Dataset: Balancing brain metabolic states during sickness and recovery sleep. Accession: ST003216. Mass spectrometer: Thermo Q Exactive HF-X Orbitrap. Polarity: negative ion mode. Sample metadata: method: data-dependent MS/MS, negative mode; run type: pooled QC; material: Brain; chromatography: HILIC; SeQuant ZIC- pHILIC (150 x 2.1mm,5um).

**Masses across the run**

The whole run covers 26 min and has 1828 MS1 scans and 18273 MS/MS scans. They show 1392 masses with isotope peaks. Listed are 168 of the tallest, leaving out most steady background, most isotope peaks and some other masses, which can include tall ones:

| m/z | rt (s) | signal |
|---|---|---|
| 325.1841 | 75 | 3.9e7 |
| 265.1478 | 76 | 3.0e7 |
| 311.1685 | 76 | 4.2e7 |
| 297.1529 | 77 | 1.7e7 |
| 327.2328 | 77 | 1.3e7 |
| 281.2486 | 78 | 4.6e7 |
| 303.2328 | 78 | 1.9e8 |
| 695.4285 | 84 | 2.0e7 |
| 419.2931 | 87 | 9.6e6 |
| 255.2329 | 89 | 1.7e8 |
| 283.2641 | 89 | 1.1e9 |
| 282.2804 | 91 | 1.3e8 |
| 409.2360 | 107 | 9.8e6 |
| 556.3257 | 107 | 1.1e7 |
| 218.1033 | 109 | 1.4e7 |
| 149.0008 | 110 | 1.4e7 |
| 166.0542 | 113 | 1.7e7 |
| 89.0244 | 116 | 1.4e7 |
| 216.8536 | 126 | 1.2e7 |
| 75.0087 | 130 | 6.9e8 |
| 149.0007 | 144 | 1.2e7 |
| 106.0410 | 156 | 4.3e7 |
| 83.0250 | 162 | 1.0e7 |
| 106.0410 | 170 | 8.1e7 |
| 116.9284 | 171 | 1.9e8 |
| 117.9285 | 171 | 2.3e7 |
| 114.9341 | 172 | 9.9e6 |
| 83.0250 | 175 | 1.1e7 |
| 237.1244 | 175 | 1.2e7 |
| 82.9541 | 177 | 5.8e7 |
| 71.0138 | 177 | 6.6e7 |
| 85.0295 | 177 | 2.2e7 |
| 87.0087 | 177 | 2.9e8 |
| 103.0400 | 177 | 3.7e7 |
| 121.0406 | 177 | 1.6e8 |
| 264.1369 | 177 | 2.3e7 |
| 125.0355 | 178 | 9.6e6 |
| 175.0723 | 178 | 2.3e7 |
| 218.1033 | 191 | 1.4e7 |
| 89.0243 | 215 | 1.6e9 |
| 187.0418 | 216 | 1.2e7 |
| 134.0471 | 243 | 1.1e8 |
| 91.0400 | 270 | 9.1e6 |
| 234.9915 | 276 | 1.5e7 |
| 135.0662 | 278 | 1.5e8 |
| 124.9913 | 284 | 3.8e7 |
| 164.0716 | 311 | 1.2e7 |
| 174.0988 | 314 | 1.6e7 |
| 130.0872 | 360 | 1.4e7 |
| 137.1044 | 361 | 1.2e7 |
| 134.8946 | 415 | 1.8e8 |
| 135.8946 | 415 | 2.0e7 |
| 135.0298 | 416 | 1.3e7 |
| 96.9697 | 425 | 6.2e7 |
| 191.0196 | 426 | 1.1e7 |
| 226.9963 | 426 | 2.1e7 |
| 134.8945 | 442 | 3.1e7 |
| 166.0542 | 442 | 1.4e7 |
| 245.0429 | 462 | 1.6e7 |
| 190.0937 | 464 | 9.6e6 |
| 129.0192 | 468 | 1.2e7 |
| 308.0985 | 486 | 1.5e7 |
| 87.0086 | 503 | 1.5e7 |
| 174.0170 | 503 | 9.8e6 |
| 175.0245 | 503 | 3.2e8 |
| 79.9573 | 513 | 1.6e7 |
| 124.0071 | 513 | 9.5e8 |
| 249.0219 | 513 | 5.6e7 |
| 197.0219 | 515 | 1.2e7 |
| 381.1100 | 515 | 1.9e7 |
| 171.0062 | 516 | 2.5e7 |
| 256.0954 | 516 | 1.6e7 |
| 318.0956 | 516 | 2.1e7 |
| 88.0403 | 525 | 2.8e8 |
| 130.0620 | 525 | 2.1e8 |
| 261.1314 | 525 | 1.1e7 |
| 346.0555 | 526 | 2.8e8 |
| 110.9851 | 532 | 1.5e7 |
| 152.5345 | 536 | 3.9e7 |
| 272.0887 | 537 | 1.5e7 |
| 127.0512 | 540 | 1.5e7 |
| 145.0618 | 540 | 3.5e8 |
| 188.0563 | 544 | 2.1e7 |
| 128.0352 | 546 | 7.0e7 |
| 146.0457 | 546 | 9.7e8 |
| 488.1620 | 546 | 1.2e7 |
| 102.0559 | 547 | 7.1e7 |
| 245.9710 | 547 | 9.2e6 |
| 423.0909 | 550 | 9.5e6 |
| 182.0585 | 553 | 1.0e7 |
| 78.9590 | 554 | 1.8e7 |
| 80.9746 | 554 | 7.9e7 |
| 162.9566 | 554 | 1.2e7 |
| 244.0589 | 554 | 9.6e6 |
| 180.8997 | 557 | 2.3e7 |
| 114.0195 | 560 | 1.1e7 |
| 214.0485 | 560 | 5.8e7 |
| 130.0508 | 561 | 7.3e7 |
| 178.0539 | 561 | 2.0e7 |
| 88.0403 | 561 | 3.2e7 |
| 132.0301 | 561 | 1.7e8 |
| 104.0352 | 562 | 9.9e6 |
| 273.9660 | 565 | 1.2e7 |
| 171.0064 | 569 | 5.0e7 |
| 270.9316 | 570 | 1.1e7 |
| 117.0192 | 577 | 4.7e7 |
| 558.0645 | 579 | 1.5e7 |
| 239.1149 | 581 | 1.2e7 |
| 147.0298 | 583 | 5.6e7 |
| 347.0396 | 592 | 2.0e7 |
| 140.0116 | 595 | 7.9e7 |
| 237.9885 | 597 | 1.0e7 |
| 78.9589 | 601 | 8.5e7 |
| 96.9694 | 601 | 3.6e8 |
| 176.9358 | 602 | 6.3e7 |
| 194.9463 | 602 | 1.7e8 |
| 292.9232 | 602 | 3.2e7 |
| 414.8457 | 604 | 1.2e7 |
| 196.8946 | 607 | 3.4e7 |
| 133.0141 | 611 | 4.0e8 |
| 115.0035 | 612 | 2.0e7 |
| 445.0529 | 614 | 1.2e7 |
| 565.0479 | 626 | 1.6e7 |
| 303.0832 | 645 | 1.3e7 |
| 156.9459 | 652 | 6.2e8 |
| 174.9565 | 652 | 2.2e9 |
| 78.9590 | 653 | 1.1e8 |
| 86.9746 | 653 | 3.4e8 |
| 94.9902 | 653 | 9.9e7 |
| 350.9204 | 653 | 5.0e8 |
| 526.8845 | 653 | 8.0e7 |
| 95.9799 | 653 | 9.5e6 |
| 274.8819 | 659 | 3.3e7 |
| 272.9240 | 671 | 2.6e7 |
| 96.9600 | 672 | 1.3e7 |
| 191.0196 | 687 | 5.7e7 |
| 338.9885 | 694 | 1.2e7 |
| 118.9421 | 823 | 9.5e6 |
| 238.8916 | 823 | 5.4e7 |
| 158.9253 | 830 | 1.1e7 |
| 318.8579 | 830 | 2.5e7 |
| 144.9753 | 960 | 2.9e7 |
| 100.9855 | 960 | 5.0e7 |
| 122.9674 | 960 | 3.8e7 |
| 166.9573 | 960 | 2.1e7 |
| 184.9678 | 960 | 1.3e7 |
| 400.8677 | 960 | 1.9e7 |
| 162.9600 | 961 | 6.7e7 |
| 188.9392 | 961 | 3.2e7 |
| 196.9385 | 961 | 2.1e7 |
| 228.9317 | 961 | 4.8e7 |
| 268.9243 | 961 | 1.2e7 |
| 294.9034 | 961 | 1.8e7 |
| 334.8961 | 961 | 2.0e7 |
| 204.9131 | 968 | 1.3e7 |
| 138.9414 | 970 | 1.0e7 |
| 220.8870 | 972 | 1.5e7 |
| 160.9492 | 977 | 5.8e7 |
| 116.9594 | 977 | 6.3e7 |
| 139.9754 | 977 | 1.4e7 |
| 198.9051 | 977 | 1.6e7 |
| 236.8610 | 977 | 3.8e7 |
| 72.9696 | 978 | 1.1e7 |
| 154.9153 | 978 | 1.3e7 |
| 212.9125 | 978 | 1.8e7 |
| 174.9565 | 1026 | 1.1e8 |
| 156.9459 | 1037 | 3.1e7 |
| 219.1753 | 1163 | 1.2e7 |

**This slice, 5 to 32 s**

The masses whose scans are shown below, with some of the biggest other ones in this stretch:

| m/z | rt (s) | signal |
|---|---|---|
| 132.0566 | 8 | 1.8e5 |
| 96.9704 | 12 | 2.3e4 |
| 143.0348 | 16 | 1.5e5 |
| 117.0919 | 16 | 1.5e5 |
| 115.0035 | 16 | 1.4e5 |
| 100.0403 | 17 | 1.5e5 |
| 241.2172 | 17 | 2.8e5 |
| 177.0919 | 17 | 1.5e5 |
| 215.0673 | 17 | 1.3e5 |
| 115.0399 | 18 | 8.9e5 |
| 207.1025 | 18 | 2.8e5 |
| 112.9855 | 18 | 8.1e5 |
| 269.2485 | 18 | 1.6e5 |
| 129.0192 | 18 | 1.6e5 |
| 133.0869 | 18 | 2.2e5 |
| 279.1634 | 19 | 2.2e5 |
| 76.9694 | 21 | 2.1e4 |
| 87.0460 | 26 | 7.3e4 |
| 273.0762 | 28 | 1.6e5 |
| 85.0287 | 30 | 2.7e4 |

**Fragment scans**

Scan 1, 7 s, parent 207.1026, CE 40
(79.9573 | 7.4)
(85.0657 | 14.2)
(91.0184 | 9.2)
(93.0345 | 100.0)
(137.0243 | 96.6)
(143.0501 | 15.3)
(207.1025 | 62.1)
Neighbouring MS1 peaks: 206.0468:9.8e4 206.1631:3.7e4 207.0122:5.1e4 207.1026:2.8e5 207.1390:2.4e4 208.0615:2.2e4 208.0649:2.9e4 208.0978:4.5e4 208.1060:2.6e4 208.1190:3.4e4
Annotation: C12H15O3-; most likely C12H16O3 as [M-H]-. No structure assigned. Class: Benzene and substituted derivatives.
Assigned peaks: m/z 207.1025 C12H15O3- (precursor); m/z 143.0501 C10H7O-; m/z 137.0243 C7H5O3- (loss of C5H10); m/z 93.0345 C6H5O-; m/z 85.0657 C5H9O-
Structure candidates for C12H16O3 [M-H]-, most likely first: Isoamyl salicylate, CC(C)CCOC(=O)c1ccccc1O: 32%; Amyl salicylate, CCCCCOC(=O)c1ccccc1O: 21%; 2-methylbutyl 2-hydroxybenzoate, CCC(C)COC(=O)c1ccccc1O: 4%; other: 43%

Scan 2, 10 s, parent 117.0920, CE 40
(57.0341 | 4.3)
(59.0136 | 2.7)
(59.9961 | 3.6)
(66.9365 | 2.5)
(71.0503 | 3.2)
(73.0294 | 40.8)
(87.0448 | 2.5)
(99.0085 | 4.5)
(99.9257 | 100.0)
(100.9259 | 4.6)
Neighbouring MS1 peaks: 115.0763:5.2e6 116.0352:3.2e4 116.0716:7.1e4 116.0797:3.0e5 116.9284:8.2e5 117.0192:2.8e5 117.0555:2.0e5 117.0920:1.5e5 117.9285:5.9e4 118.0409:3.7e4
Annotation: C6H13O2-; most likely C6H14O2 as [M-H]-. No structure assigned. The spectrum may be mixed.

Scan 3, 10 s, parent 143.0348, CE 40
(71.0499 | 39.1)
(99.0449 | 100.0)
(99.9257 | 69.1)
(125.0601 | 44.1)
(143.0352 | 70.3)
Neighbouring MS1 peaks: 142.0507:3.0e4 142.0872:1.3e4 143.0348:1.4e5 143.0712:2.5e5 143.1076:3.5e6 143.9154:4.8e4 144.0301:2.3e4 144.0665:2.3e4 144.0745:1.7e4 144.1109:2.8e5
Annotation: Ion formula C6H7O4-; adduct and structure open.
Assigned peaks: m/z 143.0352 C6H7O4- (precursor); m/z 99.0449 C5H7O2- (loss of CO2); m/z 71.0499 C4H7O- (loss of C2O3)

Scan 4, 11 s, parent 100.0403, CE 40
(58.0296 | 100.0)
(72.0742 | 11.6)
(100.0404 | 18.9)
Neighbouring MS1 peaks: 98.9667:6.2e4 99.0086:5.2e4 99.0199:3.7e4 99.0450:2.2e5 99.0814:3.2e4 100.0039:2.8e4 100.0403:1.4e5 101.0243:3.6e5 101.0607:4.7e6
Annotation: C4H6NO2-; most likely C4H7NO2 as [M-H]-. No structure assigned. This scan alone may not settle the call.
Assigned peaks: m/z 100.0404 C4H6NO2- (precursor); m/z 58.0296 C2H4NO- (loss of C2H2O)
Structure candidates for C4H7NO2 [M-H]-, most likely first: C=C(O)CC(N)=O (in silico): 9%; Acetoacetamide, CC(=O)CC(N)=O: 7%; other: 84%

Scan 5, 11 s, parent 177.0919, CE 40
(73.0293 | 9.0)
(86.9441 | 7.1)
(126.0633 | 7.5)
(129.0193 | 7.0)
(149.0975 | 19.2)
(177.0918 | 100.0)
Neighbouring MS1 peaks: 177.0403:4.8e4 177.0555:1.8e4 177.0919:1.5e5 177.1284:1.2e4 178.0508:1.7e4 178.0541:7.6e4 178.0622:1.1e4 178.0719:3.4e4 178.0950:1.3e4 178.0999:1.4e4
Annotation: C11H13O2-; most likely C11H14O2 as [M-H]-. No structure assigned.
Assigned peaks: m/z 177.0918 C11H13O2- (precursor); m/z 149.0975 C10H13O- (loss of CO); m/z 73.0293 C3H5O2-

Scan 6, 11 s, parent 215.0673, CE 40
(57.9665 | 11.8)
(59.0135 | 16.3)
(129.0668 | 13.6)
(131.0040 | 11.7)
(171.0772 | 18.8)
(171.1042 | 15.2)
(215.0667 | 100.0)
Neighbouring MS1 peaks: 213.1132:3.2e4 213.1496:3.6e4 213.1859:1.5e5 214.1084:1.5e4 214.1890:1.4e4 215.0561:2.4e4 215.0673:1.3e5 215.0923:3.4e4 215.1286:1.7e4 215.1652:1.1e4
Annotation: Tentative composition C8H11N2O5-.
Assigned peaks: m/z 215.0667 C8H11N2O5- (precursor); m/z 171.0772 C7H11N2O3- (loss of CO2); m/z 129.0668 C5H9N2O2- (loss of C3H2O3); m/z 59.0135 C2H3O2-

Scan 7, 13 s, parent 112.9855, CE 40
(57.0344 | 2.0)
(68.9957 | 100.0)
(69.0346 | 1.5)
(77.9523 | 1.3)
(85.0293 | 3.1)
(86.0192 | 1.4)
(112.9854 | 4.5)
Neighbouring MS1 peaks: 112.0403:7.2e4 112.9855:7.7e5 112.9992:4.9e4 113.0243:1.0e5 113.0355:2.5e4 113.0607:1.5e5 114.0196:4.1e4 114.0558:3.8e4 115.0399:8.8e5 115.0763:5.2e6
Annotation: [M-H]- of C2HF3O2; a weak lead is Trifluoroacetic acid, O=C(O)C(F)(F)F or something close to it. Class: Carboxylic acids and derivatives.
Assigned peaks: m/z 112.9854 C2F3O2- (precursor); m/z 68.9957 CF3- (loss of CO2)
Structure candidates for C2HF3O2 [M-H]-, most likely first: Trifluoroacetic acid, O=C(O)C(F)(F)F: 49%; other: 51%

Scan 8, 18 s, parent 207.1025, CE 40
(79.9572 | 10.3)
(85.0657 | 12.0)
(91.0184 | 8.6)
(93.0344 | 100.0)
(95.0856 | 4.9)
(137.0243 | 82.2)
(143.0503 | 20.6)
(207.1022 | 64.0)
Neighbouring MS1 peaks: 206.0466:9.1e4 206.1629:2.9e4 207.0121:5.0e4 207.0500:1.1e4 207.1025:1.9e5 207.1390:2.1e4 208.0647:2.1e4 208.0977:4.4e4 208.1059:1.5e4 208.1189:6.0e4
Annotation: C12H15O3-; most likely C12H16O3 as [M-H]-. No structure assigned. Class: Benzene and substituted derivatives.
Assigned peaks: m/z 207.1022 C12H15O3- (precursor); m/z 143.0503 C10H7O-; m/z 137.0243 C7H5O3- (loss of C5H10); m/z 95.0856 C7H11-; m/z 93.0344 C6H5O-; m/z 85.0657 C5H9O-
Structure candidates for C12H16O3 [M-H]-, most likely first: Isoamyl salicylate, CC(C)CCOC(=O)c1ccccc1O: 32%; Amyl salicylate, CCCCCOC(=O)c1ccccc1O: 21%; 2-methylbutyl 2-hydroxybenzoate, CCC(C)COC(=O)c1ccccc1O: 4%; other: 43%

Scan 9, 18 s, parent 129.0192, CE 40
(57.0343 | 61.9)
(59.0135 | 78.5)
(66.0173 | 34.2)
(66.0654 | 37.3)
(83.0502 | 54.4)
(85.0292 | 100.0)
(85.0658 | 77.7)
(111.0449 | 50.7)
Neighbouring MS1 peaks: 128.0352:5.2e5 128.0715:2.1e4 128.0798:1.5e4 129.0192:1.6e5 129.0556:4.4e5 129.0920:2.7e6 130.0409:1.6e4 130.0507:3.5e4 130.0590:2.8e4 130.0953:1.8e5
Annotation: Ion formula C5H5O4-; adduct and structure open. This scan alone may not settle the call. The spectrum may be mixed.

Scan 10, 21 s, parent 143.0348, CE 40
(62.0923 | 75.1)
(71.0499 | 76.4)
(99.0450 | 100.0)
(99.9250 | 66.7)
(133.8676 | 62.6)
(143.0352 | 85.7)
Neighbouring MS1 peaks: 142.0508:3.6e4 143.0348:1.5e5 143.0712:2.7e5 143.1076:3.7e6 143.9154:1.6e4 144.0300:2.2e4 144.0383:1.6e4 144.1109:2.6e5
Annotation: Ion formula C6H7O4-; adduct and structure open. The spectrum may be mixed.

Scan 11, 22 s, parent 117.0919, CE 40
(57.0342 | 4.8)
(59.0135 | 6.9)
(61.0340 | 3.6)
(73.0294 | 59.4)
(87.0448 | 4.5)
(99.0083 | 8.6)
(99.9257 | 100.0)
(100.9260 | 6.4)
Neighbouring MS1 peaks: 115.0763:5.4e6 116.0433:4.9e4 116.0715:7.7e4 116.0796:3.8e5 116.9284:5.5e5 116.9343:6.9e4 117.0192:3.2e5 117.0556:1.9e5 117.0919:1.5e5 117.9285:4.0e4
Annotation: C6H13O2-; most likely C6H14O2 as [M-H]-. No structure assigned. The spectrum may be mixed.

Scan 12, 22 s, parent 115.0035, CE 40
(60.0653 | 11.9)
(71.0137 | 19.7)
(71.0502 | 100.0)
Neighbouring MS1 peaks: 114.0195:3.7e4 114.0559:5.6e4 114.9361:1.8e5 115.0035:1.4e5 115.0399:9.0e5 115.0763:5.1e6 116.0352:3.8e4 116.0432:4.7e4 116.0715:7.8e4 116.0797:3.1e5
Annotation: Ion formula C4H3O4-; adduct and structure open. The spectrum may be mixed.

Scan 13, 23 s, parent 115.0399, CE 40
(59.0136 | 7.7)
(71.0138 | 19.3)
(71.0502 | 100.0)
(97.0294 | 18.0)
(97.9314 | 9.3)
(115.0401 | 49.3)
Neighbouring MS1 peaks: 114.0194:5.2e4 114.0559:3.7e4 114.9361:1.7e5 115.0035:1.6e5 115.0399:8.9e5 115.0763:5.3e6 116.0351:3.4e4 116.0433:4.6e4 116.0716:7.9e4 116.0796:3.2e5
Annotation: C5H7O3-; most likely C5H8O3 as [M-H]-. No structure assigned. The spectrum may be mixed.
Assigned peaks: m/z 115.0401 C5H7O3- (precursor); m/z 97.0294 C5H5O2- (loss of H2O); m/z 71.0502 C4H7O- (loss of CO2); m/z 71.0138 C3H3O2- (loss of C2H4O); m/z 59.0136 C2H3O2- (loss of C3H4O)
Structure candidates for C5H8O3 [M-H]-, most likely first: Levulinic acid, CC(=O)CCC(=O)O: 15%; 2-Oxopentanoic acid, CCCC(=O)C(=O)O: 3%; other: 82%

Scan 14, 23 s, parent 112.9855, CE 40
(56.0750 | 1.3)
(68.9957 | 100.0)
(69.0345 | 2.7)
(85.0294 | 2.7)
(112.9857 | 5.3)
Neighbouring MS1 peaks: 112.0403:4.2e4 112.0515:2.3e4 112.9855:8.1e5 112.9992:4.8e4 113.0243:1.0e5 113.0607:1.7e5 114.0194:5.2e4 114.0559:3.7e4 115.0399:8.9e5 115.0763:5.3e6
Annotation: [M-H]- of C2HF3O2; a weak lead is Trifluoroacetic acid, O=C(O)C(F)(F)F or something close to it. Class: Carboxylic acids and derivatives.
Assigned peaks: m/z 112.9857 C2F3O2- (precursor); m/z 68.9957 CF3- (loss of CO2)
Structure candidates for C2HF3O2 [M-H]-, most likely first: Trifluoroacetic acid, O=C(O)C(F)(F)F: 49%; other: 51%

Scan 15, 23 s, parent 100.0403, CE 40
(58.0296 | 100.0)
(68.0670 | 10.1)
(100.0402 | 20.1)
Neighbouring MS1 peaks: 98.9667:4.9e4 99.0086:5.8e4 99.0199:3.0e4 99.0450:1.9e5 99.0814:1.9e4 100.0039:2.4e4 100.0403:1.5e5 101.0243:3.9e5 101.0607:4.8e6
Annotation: C4H6NO2-; most likely C4H7NO2 as [M-H]-. No structure assigned. This scan alone may not settle the call.
Assigned peaks: m/z 100.0402 C4H6NO2- (precursor); m/z 58.0296 C2H4NO- (loss of C2H2O)
Structure candidates for C4H7NO2 [M-H]-, most likely first: C=C(O)CC(N)=O (in silico): 9%; Acetoacetamide, CC(=O)CC(N)=O: 7%; other: 84%

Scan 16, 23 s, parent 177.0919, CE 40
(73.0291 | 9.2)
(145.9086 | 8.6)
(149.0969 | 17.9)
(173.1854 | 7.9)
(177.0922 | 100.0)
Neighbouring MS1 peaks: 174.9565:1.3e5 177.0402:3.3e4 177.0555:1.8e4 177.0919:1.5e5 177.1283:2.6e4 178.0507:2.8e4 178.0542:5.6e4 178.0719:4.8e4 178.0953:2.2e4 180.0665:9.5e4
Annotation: C11H13O2-; most likely C11H14O2 as [M-H]-. No structure assigned.
Assigned peaks: m/z 177.0922 C11H13O2- (precursor); m/z 149.0969 C10H13O- (loss of CO); m/z 73.0291 C3H5O2-

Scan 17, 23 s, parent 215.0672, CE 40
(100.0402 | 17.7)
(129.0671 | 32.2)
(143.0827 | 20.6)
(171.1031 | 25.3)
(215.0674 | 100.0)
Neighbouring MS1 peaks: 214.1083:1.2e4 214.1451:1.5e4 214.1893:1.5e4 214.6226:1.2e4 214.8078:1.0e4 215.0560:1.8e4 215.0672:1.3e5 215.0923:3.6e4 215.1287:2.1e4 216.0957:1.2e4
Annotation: C8H11N2O5-; most likely C8H12N2O5 as [M-H]-. No structure assigned. Class: Carboxylic acids and derivatives.
Assigned peaks: m/z 215.0674 C8H11N2O5- (precursor); m/z 143.0827 C6H11N2O2- (loss of C2O3); m/z 129.0671 C5H9N2O2- (loss of C3H2O3); m/z 100.0402 C4H6NO2-

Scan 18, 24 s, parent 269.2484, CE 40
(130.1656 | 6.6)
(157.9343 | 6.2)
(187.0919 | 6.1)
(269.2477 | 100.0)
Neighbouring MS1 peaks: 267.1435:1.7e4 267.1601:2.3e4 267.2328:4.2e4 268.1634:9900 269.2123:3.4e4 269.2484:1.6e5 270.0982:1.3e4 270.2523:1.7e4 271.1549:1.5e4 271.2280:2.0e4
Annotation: Ion formula C17H33O2-; adduct and structure open.

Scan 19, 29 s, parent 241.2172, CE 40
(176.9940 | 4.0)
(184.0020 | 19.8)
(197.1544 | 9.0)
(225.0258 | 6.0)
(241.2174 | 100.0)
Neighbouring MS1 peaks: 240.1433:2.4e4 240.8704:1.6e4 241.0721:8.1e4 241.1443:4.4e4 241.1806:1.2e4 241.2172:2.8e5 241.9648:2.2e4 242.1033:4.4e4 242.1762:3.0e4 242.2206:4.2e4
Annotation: Tentative composition C15H29O2-.

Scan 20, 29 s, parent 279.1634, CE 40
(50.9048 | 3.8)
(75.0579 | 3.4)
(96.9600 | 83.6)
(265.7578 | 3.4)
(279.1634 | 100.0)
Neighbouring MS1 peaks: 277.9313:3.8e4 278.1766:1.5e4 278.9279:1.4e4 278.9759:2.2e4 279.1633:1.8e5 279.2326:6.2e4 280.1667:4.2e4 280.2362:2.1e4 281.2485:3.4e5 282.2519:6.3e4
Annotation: C13H27O4S-; most likely C13H28O4S as [M-H]-. No structure assigned. Class: Organic sulfuric acids and derivatives.
Assigned peaks: m/z 279.1634 C13H27O4S- (precursor); m/z 96.9600 HO4S-

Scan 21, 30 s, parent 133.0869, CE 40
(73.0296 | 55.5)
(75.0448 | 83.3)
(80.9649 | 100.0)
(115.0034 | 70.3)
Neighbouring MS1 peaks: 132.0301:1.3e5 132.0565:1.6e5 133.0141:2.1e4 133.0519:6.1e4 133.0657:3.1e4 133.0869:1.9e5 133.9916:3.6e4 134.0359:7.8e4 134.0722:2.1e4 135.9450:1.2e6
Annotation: C6H13O3-; most likely C6H14O3 as [M-H]-. No structure assigned.

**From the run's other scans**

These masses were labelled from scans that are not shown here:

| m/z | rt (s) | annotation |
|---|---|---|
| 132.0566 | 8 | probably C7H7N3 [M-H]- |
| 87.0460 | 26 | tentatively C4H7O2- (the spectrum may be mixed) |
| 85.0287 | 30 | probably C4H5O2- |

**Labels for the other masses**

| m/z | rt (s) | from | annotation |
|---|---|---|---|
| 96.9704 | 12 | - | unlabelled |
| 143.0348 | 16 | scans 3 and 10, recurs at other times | C6H7O4- (perhaps background, or a peak's tail) |
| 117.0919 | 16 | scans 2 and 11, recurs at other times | probably C6H14O2 [M-H]- (the spectrum may be mixed) (perhaps background, or a peak's tail) |
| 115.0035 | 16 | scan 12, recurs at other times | probably C4H3O4- (the spectrum may be mixed) (perhaps background, or a peak's tail) |
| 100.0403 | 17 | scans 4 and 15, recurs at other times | probably C4H7NO2 [M-H]- (perhaps background, or a peak's tail) |
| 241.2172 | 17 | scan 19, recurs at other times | tentatively C15H29O2- (perhaps background, or a peak's tail) |
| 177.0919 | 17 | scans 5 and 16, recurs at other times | probably C11H14O2 [M-H]- (perhaps background, or a peak's tail) |
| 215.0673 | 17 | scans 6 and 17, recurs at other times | probably C8H12N2O5 [M-H]- (perhaps background, or a peak's tail) |
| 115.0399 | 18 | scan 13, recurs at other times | probably C5H8O3 [M-H]- (the spectrum may be mixed) (perhaps background, or a peak's tail) |
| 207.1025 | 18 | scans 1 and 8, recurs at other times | probably C12H16O3 [M-H]- (perhaps background, or a peak's tail) |
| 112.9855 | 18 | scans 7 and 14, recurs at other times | tentatively Trifluoroacetic acid or an isomer, C2HF3O2 [M-H]-, usually a lab contaminant (perhaps background, or a peak's tail) |
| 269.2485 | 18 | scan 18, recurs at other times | probably C17H33O2- (perhaps background, or a peak's tail) |
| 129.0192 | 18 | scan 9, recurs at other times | probably C5H5O4- (the spectrum may be mixed) (perhaps background, or a peak's tail) |
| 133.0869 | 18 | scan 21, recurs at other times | probably C6H14O3 [M-H]- (perhaps background, or a peak's tail) |
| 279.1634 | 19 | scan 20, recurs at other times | probably C13H28O4S [M-H]- (perhaps background, or a peak's tail) |
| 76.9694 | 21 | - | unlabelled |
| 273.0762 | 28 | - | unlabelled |